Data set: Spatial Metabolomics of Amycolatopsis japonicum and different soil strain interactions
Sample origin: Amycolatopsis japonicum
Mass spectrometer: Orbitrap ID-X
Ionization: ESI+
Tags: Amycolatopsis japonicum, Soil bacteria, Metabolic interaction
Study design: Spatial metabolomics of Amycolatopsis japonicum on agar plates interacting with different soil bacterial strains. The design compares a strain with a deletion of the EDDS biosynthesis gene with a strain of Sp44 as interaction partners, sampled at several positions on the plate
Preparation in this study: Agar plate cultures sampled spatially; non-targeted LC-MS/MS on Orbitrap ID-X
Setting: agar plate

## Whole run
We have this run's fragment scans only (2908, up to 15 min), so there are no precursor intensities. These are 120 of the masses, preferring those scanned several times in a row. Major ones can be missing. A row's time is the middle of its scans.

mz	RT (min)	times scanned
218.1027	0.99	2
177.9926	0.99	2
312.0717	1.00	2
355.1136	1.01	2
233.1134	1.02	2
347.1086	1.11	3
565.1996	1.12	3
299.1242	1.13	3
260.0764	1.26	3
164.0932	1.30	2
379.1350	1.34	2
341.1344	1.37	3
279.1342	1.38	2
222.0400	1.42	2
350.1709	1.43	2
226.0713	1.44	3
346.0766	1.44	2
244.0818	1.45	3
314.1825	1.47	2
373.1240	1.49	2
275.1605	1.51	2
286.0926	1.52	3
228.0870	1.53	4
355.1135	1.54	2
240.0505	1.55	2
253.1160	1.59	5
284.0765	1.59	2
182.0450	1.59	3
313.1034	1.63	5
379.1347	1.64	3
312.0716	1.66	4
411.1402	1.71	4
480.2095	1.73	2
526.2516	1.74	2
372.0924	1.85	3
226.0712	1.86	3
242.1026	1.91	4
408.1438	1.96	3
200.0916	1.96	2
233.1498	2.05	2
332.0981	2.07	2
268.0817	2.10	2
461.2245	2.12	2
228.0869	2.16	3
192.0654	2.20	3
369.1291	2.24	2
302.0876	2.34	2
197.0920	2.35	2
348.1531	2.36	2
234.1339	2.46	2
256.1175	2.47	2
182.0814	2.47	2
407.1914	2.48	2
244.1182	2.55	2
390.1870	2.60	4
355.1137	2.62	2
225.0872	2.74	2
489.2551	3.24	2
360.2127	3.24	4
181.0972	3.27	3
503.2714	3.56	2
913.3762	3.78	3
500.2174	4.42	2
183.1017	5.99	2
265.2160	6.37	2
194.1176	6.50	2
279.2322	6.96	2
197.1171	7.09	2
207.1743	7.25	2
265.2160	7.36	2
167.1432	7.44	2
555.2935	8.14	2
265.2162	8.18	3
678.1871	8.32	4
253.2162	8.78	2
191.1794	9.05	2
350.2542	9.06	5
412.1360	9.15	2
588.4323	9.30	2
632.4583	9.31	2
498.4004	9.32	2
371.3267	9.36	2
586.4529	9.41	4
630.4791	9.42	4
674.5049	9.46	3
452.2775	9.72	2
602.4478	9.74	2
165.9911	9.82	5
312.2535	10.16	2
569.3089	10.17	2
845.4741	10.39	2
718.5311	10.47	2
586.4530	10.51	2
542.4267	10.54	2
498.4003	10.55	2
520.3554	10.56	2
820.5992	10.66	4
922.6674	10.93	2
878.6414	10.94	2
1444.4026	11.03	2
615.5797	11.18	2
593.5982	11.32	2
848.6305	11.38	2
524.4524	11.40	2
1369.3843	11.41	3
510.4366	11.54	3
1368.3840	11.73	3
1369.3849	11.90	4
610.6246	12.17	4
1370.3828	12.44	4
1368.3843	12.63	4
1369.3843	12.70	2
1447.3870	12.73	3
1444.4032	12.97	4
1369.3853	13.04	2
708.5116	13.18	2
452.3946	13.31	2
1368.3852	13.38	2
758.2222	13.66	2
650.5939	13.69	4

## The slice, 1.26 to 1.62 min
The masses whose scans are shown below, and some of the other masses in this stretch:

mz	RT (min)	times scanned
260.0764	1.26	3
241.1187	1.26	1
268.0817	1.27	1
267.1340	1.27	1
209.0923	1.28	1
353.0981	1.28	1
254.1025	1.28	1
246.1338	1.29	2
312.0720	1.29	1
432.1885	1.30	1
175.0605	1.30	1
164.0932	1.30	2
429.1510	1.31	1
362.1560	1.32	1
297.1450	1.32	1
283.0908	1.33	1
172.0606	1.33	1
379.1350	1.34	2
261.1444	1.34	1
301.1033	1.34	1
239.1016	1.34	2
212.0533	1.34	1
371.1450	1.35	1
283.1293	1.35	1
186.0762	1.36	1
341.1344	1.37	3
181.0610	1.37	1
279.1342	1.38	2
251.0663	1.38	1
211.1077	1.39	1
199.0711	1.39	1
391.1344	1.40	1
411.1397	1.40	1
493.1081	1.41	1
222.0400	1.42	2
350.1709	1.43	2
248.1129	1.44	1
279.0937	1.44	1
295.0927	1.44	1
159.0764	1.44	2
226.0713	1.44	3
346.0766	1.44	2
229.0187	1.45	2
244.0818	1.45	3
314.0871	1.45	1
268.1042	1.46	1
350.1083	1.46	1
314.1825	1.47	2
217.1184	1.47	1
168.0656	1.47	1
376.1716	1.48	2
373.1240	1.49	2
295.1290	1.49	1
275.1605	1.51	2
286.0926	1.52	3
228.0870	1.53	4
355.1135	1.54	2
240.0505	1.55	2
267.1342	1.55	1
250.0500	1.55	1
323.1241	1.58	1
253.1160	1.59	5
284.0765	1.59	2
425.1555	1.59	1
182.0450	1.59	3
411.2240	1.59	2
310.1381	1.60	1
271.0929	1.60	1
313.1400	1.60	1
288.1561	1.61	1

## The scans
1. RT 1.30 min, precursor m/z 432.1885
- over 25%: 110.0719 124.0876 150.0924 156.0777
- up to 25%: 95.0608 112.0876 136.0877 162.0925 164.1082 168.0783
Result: Fragments with one fitting formula: 95.0608 C5H7N2+. No formula scored well. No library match.

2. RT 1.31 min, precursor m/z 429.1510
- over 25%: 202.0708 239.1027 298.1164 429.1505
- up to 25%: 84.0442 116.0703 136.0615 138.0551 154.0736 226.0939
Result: Fragments with one fitting formula: 138.0551 C7H8NO2+, 136.0615 C5H6N5+, 116.0703 C5H10NO2+, 84.0442 C4H6NO+. Ranked ion formulas (unconfirmed): C18H25N2O10+ 0.46. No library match.

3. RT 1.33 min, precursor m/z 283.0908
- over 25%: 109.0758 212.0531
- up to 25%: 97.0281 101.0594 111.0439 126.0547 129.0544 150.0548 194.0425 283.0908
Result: Likely formula C10H16N2O6 ([M+Na]+, ion C10H16N2NaO6+). Another ion of the same compound would help confirm this. (p = 0.89).
Peaks:
  97.0281 = C5H5O2+ (C5H11N2NaO4 lost)
  101.0594 = C5H9O2+ (C5H7N2NaO4 lost)
  109.0758 = C6H9N2+ (C4H7NaO6 lost)
  111.0439 = C6H7O2+ (C4H9N2NaO4 lost)
  126.0547 = C6H8NO2+ (C4H8NNaO4 lost)
  129.0544 = C6H9O3+ (C4H7N2NaO3 lost)
  150.0548 = C8H8NO2+
  194.0425 = C7H9NNaO4+ (C3H7NO2 lost)
  212.0531 = C7H11NNaO5+ (C3H5NO lost)
  283.0908 = C10H16N2NaO6+ precursor

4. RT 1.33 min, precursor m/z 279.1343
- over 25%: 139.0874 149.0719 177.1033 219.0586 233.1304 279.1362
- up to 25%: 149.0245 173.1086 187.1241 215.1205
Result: No formula scored well. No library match.

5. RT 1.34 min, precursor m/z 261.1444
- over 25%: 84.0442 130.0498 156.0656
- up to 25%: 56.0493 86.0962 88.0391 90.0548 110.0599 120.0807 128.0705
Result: Likely formula C11H20N2O5 ([M+H]+, ion C11H21N2O5+). (p = 0.94).
Peaks:
  56.0493 = C3H6N+
  84.0442 = C4H6NO+ (C7H15NO4 lost)
  86.0962 = C5H12N+ (C6H9NO5 lost)
  88.0391 = C3H6NO2+ (C8H15NO3 lost)
  90.0548 = C3H8NO2+ (C8H13NO3 lost)
  110.0599 = C6H8NO+ (C5H13NO4 lost)
  120.0807 = C8H10N+
  128.0705 = C6H10NO2+ (C5H11NO3 lost)
  130.0498 = C5H8NO3+ (C6H13NO2 lost)
  156.0656 = C7H10NO3+ (C4H11NO2 lost)

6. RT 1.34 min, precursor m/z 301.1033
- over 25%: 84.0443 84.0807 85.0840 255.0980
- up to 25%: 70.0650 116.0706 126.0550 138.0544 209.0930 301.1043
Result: Likely formula C12H16N2O7 ([M+H]+, ion C12H17N2O7+). (p = 0.82). Likely class: Carboxylic acids and derivatives.
Peaks:
  70.0650 = C4H8N+
  84.0443 = C4H6NO+
  84.0807 = C5H10N+
  116.0706 = C5H10NO2+ (C7H7NO5 lost)
  126.0550 = C6H8NO2+ (C6H9NO5 lost)
  138.0544 = C7H8NO2+ (C5H9NO5 lost)
  255.0980 = C11H15N2O5+ (CH2O2 lost)
  301.1043 = C12H17N2O7+ precursor

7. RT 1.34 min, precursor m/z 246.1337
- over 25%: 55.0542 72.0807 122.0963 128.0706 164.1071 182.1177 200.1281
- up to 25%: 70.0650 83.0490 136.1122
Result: Likely formula C11H19NO5 ([M+H]+, ion C11H20NO5+). (p = 0.98).
Peaks:
  55.0542 = C4H7+ (C7H13NO5 lost)
  70.0650 = C4H8N+ (C7H12O5 lost)
  72.0807 = C4H10N+ (C7H10O5 lost)
  83.0490 = C5H7O+ (C6H13NO4 lost)
  122.0963 = C8H12N+ (C3H8O5 lost)
  128.0706 = C6H10NO2+ (C5H10O3 lost)
  136.1122 = C9H14N+ (C2H6O5 lost)
  164.1071 = C10H14NO+
  182.1177 = C10H16NO2+ (CH2O2 + H2O lost)
  200.1281 = C10H18NO3+ (CH2O2 lost)

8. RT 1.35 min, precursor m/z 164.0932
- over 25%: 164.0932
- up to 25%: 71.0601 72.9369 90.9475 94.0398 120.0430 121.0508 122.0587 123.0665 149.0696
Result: Level 3: C7H9N5 | [M+H]+ | 6-dimethylaminopurine or isomer | CN(C)c1ncnc2nc[nH]c12.
Peaks:
  71.0601 = C3H7N2+ (C4H3N3 lost)
  94.0398 = C4H4N3+ (C3H6N2 lost)
  120.0430 = C5H4N4+•
  121.0508 = C5H5N4+ (C2H5N lost)
  122.0587 = C5H6N4+•
  123.0665 = C5H7N4+ (C2H3N lost)
  149.0696 = C6H7N5+•
  164.0932 = C7H10N5+ precursor

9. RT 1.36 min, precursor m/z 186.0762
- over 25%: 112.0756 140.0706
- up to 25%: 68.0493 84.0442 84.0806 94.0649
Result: Ion formula C8H12NO4+; adduct and structure open. (p = 1.00).
Peaks:
  68.0493 = C4H6N+ (C4H6O4 lost)
  84.0442 = C4H6NO+ (C4H6O3 lost)
  84.0806 = C5H10N+ (C3H2O4 lost)
  94.0649 = C6H8N+ (C2H4O4 lost)
  112.0756 = C6H10NO+ (C2H2O3 lost)
  140.0706 = C7H10NO2+ (CH2O2 lost)

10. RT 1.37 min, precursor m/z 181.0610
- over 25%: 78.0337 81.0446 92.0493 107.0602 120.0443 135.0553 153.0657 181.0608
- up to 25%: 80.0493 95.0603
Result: Ion formula C8H9N2O3+; adduct and structure open. May be an in-source fragment. (p = 0.98).
Peaks:
  78.0337 = C5H4N+ (C3H5NO3 lost)
  80.0493 = C5H6N+ (C3H3NO3 lost)
  81.0446 = C4H5N2+ (C4H4O3 lost)
  92.0493 = C6H6N+ (C2H3NO3 lost)
  95.0603 = C5H7N2+ (C3H2O3 lost)
  107.0602 = C6H7N2+ (C2H2O3 lost)
  120.0443 = C7H6NO+ (CH3NO2 lost)
  135.0553 = C7H7N2O+ (CH2O2 lost)
  153.0657 = C7H9N2O2+ (CO lost)
  181.0608 = C8H9N2O3+ precursor

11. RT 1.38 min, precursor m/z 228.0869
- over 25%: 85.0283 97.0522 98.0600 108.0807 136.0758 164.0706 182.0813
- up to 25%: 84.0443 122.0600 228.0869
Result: Ion formula C10H14NO5+; adduct and structure open. (p = 1.00).
Peaks:
  84.0443 = C4H6NO+ (C6H8O4 lost)
  85.0283 = C4H5O2+ (C6H9NO3 lost)
  98.0600 = C5H8NO+ (C5H6O4 lost)
  108.0807 = C7H10N+ (C3H4O5 lost)
  122.0600 = C7H8NO+ (C3H6O4 lost)
  136.0758 = C8H10NO+ (C2H4O4 lost)
  164.0706 = C9H10NO2+ (CH2O2 + H2O lost)
  182.0813 = C9H12NO3+ (CH2O2 lost)
  228.0869 = C10H14NO5+ precursor

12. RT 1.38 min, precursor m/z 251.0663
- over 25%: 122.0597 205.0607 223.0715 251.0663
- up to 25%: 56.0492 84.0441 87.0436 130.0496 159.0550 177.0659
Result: Likely formula C11H10N2O5 ([M+H]+, ion C11H11N2O5+). (p = 0.91).
Peaks:
  56.0492 = C3H6N+ (C8H5NO5 lost)
  84.0441 = C4H6NO+ (C7H5NO4 lost)
  87.0436 = C4H7O2+ (C7H4N2O3 lost)
  122.0597 = C7H8NO+ (C4H3NO4 lost)
  130.0496 = C5H8NO3+ (C6H3NO2 lost)
  159.0550 = C9H7N2O+ (C2H4O4 lost)
  177.0659 = C9H9N2O2+ (C2H2O3 lost)
  205.0607 = C10H9N2O3+ (CH2O2 lost)
  223.0715 = C10H11N2O4+ (CO lost)
  251.0663 = C11H11N2O5+ precursor

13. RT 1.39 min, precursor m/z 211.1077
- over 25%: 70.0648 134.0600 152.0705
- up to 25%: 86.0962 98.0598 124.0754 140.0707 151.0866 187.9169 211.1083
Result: Ion formula C10H15N2O3+; adduct and structure open. (p = 1.00).
Peaks:
  70.0648 = C4H8N+ (C6H7NO3 lost)
  86.0962 = C5H12N+ (C5H3NO3 lost)
  98.0598 = C5H8NO+ (C5H7NO2 lost)
  124.0754 = C7H10NO+ (C3H5NO2 lost)
  134.0600 = C8H8NO+ (C2H7NO2 lost)
  140.0707 = C7H10NO2+ (C3H5NO lost)
  151.0866 = C8H11N2O+ (C2H4O2 lost)
  152.0705 = C8H10NO2+ (C2H5NO lost)
  211.1083 = C10H15N2O3+ precursor

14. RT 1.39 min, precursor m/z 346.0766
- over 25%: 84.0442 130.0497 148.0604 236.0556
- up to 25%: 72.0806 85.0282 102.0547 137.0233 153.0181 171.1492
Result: Ion formula probably C13H16NO10+. (p = 0.89). Likely class: Carboxylic acids and derivatives.
Peaks:
  72.0806 = C4H10N+
  84.0442 = C4H6NO+
  85.0282 = C4H5O2+
  102.0547 = C4H8NO2+
  130.0497 = C5H8NO3+
  137.0233 = C7H5O3+
  148.0604 = C5H10NO4+ (C8H6O6 lost)
  153.0181 = C7H5O4+ (C6H11NO6 lost)
  236.0556 = C11H10NO5+ (C2H6O5 lost)

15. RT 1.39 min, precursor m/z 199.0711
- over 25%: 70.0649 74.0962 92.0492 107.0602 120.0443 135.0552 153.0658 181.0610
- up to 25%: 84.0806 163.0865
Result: Ion formula probably C8H11N2O4+. (p = 0.77).
Peaks:
  70.0649 = C4H8N+ (C4H3NO4 lost)
  84.0806 = C5H10N+ (C3HNO4 lost)
  92.0492 = C6H6N+ (C2H5NO4 lost)
  107.0602 = C6H7N2+ (C2H4O4 lost)
  120.0443 = C7H6NO+ (CH5NO3 lost)
  135.0552 = C7H7N2O+ (CH2O2 + H2O lost)
  153.0658 = C7H9N2O2+ (CH2O2 lost)
  181.0610 = C8H9N2O3+ (H2O lost)

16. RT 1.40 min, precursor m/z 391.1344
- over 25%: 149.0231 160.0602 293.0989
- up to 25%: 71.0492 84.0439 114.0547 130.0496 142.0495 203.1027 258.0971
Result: Ion formula probably C15H23N2O10+. (p = 0.51).
Peaks:
  71.0492 = C4H7O+
  84.0439 = C4H6NO+
  114.0547 = C5H8NO2+
  130.0496 = C5H8NO3+
  142.0495 = C6H8NO3+
  149.0231 = C8H5O3+
  160.0602 = C6H10NO4+
  203.1027 = C8H15N2O4+ (C7H8O6 lost)
  258.0971 = C11H16NO6+ (C4H7NO4 lost)

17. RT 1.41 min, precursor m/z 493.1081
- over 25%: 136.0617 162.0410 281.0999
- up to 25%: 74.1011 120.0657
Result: [M+H]+ of C15H21N6O11P, probably N(6)-threonylcarbamoyladenine 5'-monophosphate, CC(O)C(NC(=O)Nc1ncnc2c1ncn2C1OC(COP(=O)(O)O)C(O)C1O)C(=O)O. (p = 0.77).
Chance of each structure for C15H21N6O11P [M+H]+:
  N(6)-threonylcarbamoyladenine 5'-monophosphate, CC(O)C(NC(=O)Nc1ncnc2c1ncn2C1OC(COP(=O)(O)O)C(O)C1O)C(=O)O (77%)
  other (23%)
Peaks:
  120.0657 = C4H10NO3+ (piece *NC(C(=O)O)C(C)O)
  136.0617 = C5H6N5+ protonated adenine
  162.0410 = C6H4N5O+

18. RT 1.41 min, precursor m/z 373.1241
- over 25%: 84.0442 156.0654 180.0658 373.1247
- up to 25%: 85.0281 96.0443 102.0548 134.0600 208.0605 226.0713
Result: Likely formula C15H20N2O9 ([M+H]+, ion C15H21N2O9+). (p = 0.76).
Peaks:
  84.0442 = C4H6NO+
  85.0281 = C4H5O2+
  96.0443 = C5H6NO+
  102.0548 = C4H8NO2+
  134.0600 = C8H8NO+
  156.0654 = C7H10NO3+
  180.0658 = C9H10NO3+ (C6H11NO6 lost)
  208.0605 = C10H10NO4+ (C5H11NO5 lost)
  226.0713 = C10H12NO5+ (C5H9NO4 lost)
  373.1247 = C15H21N2O9+ precursor

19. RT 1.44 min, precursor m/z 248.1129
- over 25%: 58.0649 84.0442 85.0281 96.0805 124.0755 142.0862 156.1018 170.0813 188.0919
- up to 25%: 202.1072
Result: Likely formula C10H17NO6 ([M+H]+, ion C10H18NO6+). (p = 1.00).
Chance of each structure for C10H17NO6 [M+H]+:
  CCC(NC(CCC(=O)O)C(=O)O)C(=O)OC (in silico) (19%)
  other (81%)
Peaks:
  58.0649 = C3H8N+ (C7H10O6 lost)
  84.0442 = C4H6NO+ (C6H12O5 lost)
  85.0281 = C4H5O2+ (C6H13NO4 lost)
  96.0805 = C6H10N+ (C4H8O6 lost)
  124.0755 = C7H10NO+ (C3H8O5 lost)
  142.0862 = C7H12NO2+ (C3H6O4 lost)
  156.1018 = C8H14NO2+ (C2H4O4 lost)
  170.0813 = C8H12NO3+ (C2H6O3 lost)
  188.0919 = C8H14NO4+ (C2H4O2 lost)
  202.1072 = C9H16NO4+ (CH2O2 lost)

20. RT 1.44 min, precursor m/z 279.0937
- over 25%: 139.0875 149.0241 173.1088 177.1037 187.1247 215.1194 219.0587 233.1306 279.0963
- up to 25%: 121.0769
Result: No formula scored well. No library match.

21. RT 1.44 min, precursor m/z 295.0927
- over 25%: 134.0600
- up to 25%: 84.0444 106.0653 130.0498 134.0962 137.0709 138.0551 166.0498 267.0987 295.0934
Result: Ion formula probably C13H15N2O6+. (p = 0.76).
Peaks:
  84.0444 = C4H6NO+
  106.0653 = C7H8N+ (C6H7NO6 lost)
  130.0498 = C5H8NO3+ (C8H7NO3 lost)
  134.0600 = C8H8NO+ (C5H7NO5 lost)
  134.0962 = C9H12N+ (C4H3NO6 lost)
  137.0709 = C7H9N2O+ (C6H6O5 lost)
  138.0551 = C7H8NO2+ (C6H7NO4 lost)
  166.0498 = C8H8NO3+ (C5H7NO3 lost)
  295.0934 = C13H15N2O6+ precursor

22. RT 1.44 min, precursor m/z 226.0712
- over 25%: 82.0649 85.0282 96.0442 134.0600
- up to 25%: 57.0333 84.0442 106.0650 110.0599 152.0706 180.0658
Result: Ion formula C10H12NO5+; adduct and structure open. (p = 0.99).
Peaks:
  57.0333 = C3H5O+ (C7H7NO4 lost)
  82.0649 = C5H8N+ (C5H4O5 lost)
  84.0442 = C4H6NO+ (C6H6O4 lost)
  85.0282 = C4H5O2+ (C6H7NO3 lost)
  96.0442 = C5H6NO+ (C5H6O4 lost)
  106.0650 = C7H8N+ (C3H4O5 lost)
  110.0599 = C6H8NO+ (C4H4O4 lost)
  134.0600 = C8H8NO+ (C2H4O4 lost)
  152.0706 = C8H10NO2+ (C2H2O3 lost)
  180.0658 = C9H10NO3+ (CH2O2 lost)

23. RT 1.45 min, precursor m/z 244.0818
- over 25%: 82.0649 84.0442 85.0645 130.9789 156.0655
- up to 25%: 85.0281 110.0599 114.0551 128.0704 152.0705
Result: Ion formula C10H14NO6+; adduct and structure open. (p = 0.99).
Chance of each structure for C10H13NO6 [M+H]+:
  2-(2,6-dioxopiperidin-1-yl)pentanedioic acid, O=C(O)CCC(C(=O)O)N1C(=O)CCCC1=O (11%)
  other (89%)
Peaks:
  82.0649 = C5H8N+ (C5H6O6 lost)
  84.0442 = C4H6NO+ (C6H8O5 lost)
  85.0281 = C4H5O2+ (C6H9NO4 lost)
  85.0645 = C5H9O+ (C5H5NO5 lost)
  110.0599 = C6H8NO+ (C4H6O5 lost)
  114.0551 = C5H8NO2+ (C5H6O4 lost)
  128.0704 = C6H10NO2+ (C4H4O4 lost)
  152.0705 = C8H10NO2+ (C2H4O4 lost)
  156.0655 = C7H10NO3+ (C3H4O3 lost)

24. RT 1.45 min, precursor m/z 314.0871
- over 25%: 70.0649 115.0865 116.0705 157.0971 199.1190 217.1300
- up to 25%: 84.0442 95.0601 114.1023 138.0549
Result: Precursor loses C6H8O6 to 138.0549. Fragments with one fitting formula: 138.0549 C7H8NO2+, 116.0705 C5H10NO2+, 95.0601 C5H7N2+, 84.0442 C4H6NO+, 70.0649 C4H8N+. No formula scored well. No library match.

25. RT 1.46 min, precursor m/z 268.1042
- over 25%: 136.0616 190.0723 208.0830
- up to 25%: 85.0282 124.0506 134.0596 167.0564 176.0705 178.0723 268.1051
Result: Likely formula C10H13N5O4 ([M+H]+, ion C10H14N5O4+). (p = 0.97).
Peaks:
  85.0282 = C4H5O2+ (C6H9N5O2 lost)
  124.0506 = C5H6N3O+ (C5H8N2O3 lost)
  134.0596 = C8H8NO+ (C2H6N4O3 lost)
  136.0616 = C5H6N5+ (C5H8O4 lost)
  167.0564 = C6H7N4O2+ (C4H7NO2 lost)
  178.0723 = C7H8N5O+ (C3H6O3 lost)
  190.0723 = C8H8N5O+ (C2H6O3 lost)
  208.0830 = C8H10N5O2+ (C2H4O2 lost)
  268.1051 = C10H14N5O4+ precursor

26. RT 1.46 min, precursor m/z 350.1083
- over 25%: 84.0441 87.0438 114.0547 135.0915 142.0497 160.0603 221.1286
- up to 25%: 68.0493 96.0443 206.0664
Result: Likely formula C13H19NO10 ([M+H]+, ion C13H20NO10+). (p = 0.83). Likely class: Carboxylic acids and derivatives. A better scan would help confirm this.
Peaks:
  68.0493 = C4H6N+
  84.0441 = C4H6NO+
  87.0438 = C4H7O2+
  96.0443 = C5H6NO+
  114.0547 = C5H8NO2+
  142.0497 = C6H8NO3+
  160.0603 = C6H10NO4+ (C7H10O6 lost)
  206.0664 = C7H12NO6+ (C6H8O4 lost)

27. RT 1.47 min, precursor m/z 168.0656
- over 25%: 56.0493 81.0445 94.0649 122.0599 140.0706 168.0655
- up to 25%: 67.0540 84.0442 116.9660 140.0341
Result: Ion formula C8H10NO3+; adduct and structure open. (p = 1.00).
Peaks:
  56.0493 = C3H6N+ (C5H4O3 lost)
  67.0540 = C5H7+ (C3H3NO3 lost)
  84.0442 = C4H6NO+ (C4H4O2 lost)
  94.0649 = C6H8N+ (C2H2O3 lost)
  122.0599 = C7H8NO+ (CH2O2 lost)
  140.0341 = C6H6NO3+ (C2H4 lost)
  140.0706 = C7H10NO2+ (CO lost)
  168.0655 = C8H10NO3+ precursor

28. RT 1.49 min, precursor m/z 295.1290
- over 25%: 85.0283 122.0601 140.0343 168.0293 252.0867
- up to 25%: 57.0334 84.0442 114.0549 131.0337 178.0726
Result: Likely formula C14H18N2O5 ([M+H]+, ion C14H19N2O5+). (p = 0.72).
Chance of each structure for C14H18N2O5 [M+H]+:
  Cc1nc(C2CC2)oc1C(=O)N1CCOC(CC(=O)O)C1 (28%)
  other (72%)
Peaks:
  57.0334 = C3H5O+
  84.0442 = C4H6NO+
  85.0283 = C4H5O2+
  114.0549 = C5H8NO2+ (C9H11NO3 lost)
  122.0601 = C7H8NO+ (C7H11NO4 lost)
  131.0337 = C5H7O4+ (C9H12N2O lost)
  140.0343 = C6H6NO3+ (C8H13NO2 lost)
  168.0293 = C7H6NO4+ (C7H13NO lost)
  178.0726 = C9H10N2O2+•
  252.0867 = C12H14NO5+ (C2H5N lost)

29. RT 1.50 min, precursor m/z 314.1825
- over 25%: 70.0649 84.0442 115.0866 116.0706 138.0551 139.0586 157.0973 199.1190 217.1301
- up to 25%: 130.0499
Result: Likely formula C13H23N5O4 ([M+H]+, ion C13H24N5O4+). (p = 0.99).
Chance of each structure for C13H23N5O4 [M+H]+:
  CC(=O)NC(CCCNC(=N)N)C(=O)N1CCCC1C(=O)O (in silico) (13%)
  other (87%)
Peaks:
  70.0649 = C4H8N+
  84.0442 = C4H6NO+
  115.0866 = C5H11N2O+ (C8H13N3O3 lost)
  116.0706 = C5H10NO2+ (C8H14N4O2 lost)
  130.0499 = C5H8NO3+ (C8H16N4O lost)
  138.0551 = C7H8NO2+ (C6H16N4O2 lost)
  157.0973 = C7H13N2O2+ (C6H11N3O2 lost)
  199.1190 = C8H15N4O2+ (C5H9NO2 lost)

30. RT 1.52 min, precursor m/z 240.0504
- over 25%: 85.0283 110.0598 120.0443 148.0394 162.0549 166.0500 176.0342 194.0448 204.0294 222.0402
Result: Likely formula C10H9NO6 ([M+H]+, ion C10H10NO6+). (p = 0.86).
Peaks:
  85.0283 = C4H5O2+ (C6H5NO4 lost)
  110.0598 = C6H8NO+ (C4H2O5 lost)
  120.0443 = C7H6NO+ (C3H4O5 lost)
  148.0394 = C8H6NO2+ (C2H4O4 lost)
  162.0549 = C9H8NO2+ (CH2O4 lost)
  166.0500 = C8H8NO3+ (C2H2O3 lost)
  176.0342 = C9H6NO3+ (CH2O2 + H2O lost)
  194.0448 = C9H8NO4+ (CH2O2 lost)
  204.0294 = C10H6NO4+ (2 H2O lost)
  222.0402 = C10H8NO5+ (H2O lost)

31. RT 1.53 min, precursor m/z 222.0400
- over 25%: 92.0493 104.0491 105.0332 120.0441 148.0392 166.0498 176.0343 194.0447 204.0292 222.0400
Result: Ion formula C10H8NO5+; adduct and structure open. (p = 1.00).
Peaks:
  92.0493 = C6H6N+ (C4H2O5 lost)
  104.0491 = C7H6N+ (C3H2O5 lost)
  105.0332 = C7H5O+ (C3H3NO4 lost)
  120.0441 = C7H6NO+ (C3H2O4 lost)
  148.0392 = C8H6NO2+ (C2H2O3 lost)
  166.0498 = C8H8NO3+ (C2O2 lost)
  176.0343 = C9H6NO3+ (CH2O2 lost)
  194.0447 = C9H8NO4+ (CO lost)
  204.0292 = C10H6NO4+ (H2O lost)
  222.0400 = C10H8NO5+ precursor

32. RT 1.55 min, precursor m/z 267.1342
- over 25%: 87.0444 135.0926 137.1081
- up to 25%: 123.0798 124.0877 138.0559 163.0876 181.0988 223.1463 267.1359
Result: Likely formula C13H18N2O4 ([M+H]+, ion C13H19N2O4+). (p = 0.77). Likely class: Carboxylic acids and derivatives. A better scan would help confirm this.
Peaks:
  87.0444 = C4H7O2+ (C9H12N2O2 lost)
  123.0798 = C8H11O+ (C5H8N2O3 lost)
  267.1359 = C13H19N2O4+ precursor

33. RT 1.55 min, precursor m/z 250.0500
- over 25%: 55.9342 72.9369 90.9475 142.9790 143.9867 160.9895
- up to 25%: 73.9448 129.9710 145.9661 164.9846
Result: Likely inorganic or metal-containing ion. (p = 0.80)

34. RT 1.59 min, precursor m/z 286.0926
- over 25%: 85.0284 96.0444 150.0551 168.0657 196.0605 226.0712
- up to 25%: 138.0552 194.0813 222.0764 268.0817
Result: Ion formula C12H16NO7+; adduct and structure open. (p = 0.99). Likely class: Carboxylic acids and derivatives.
Peaks:
  85.0284 = C4H5O2+
  96.0444 = C5H6NO+ (C7H10O6 lost)
  138.0552 = C7H8NO2+ (C5H8O5 lost)
  150.0551 = C8H8NO2+ (C4H8O5 lost)
  168.0657 = C8H10NO3+ (C4H6O4 lost)
  194.0813 = C10H12NO3+ (C2H4O4 lost)
  196.0605 = C9H10NO4+ (C3H6O3 lost)
  222.0764 = C11H12NO4+ (CH2O2 + H2O lost)
  226.0712 = C10H12NO5+ (C2H4O2 lost)
  268.0817 = C12H14NO6+ (H2O lost)

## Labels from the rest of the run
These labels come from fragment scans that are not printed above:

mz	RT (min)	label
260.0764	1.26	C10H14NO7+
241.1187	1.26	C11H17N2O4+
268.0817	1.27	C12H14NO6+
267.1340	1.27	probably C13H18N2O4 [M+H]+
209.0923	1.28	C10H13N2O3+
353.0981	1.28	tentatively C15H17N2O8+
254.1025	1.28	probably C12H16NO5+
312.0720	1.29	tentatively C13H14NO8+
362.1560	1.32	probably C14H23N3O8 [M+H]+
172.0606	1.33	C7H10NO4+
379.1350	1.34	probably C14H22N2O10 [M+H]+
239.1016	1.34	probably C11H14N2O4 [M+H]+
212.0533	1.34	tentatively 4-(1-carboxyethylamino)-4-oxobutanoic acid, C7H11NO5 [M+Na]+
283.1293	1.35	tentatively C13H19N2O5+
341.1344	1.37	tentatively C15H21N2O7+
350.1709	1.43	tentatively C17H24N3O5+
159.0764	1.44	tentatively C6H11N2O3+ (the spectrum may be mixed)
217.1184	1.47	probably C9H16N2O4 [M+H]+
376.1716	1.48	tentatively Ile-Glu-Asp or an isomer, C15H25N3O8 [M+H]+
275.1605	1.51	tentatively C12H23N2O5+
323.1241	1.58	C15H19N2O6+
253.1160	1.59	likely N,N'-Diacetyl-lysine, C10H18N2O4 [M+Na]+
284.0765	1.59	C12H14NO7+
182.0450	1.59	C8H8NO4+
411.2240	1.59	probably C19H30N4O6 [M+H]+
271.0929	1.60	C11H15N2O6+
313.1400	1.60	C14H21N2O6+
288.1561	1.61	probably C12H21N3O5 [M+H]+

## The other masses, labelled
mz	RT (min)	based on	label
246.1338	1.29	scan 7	probably C11H19NO5 [M+H]+
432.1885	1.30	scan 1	not assigned
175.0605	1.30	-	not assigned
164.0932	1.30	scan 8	tentatively 6-dimethylaminopurine or an isomer, C7H9N5 [M+H]+
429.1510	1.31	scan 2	not assigned
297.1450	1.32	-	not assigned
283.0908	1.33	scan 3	probably C10H16N2O6 [M+Na]+
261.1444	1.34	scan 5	probably C11H20N2O5 [M+H]+
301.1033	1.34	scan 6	probably C12H16N2O7 [M+H]+
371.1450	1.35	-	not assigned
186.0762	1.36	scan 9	C8H12NO4+
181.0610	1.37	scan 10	C8H9N2O3+
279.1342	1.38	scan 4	not assigned
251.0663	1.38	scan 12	probably C11H10N2O5 [M+H]+
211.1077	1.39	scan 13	C10H15N2O3+
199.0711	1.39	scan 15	tentatively C8H11N2O4+
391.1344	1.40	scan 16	tentatively C15H23N2O10+
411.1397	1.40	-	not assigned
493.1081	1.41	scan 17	likely N(6)-threonylcarbamoyladenine 5'-monophosphate, C15H21N6O11P [M+H]+
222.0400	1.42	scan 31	C10H8NO5+
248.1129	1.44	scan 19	probably C10H17NO6 [M+H]+
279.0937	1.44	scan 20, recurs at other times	not assigned (perhaps background, or a peak's tail)
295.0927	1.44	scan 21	tentatively C13H15N2O6+
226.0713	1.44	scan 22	C10H12NO5+
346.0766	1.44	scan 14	tentatively C13H16NO10+
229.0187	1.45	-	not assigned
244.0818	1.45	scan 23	C10H14NO6+
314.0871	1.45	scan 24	not assigned
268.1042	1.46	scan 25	probably C10H13N5O4 [M+H]+
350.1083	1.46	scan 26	probably C13H19NO10 [M+H]+
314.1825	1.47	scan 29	probably C13H23N5O4 [M+H]+
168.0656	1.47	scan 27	C8H10NO3+
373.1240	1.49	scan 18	probably C15H20N2O9 [M+H]+
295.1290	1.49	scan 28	probably C14H18N2O5 [M+H]+
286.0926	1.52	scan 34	C12H16NO7+
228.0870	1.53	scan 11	C10H14NO5+
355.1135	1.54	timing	probably [M+H-H2O]+ of the molecule that gives 373.1240 (C15H20N2O9)
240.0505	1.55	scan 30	probably C10H9NO6 [M+H]+
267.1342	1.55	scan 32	probably C13H18N2O4 [M+H]+
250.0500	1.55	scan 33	probably an inorganic or metal-containing ion
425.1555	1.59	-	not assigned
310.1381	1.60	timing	probably [M+Na]+ of the molecule that gives 288.1561 (C12H21N3O5)

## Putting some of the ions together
- At 1.49 min, 2 masses probably come from one molecule, C15H20N2O9: 373.1240 [M+H]+ and 355.1135 [M+H-H2O]+.
- At 1.61 min, 2 masses probably come from one molecule, C12H21N3O5: 288.1561 [M+H]+ and 310.1381 [M+Na]+.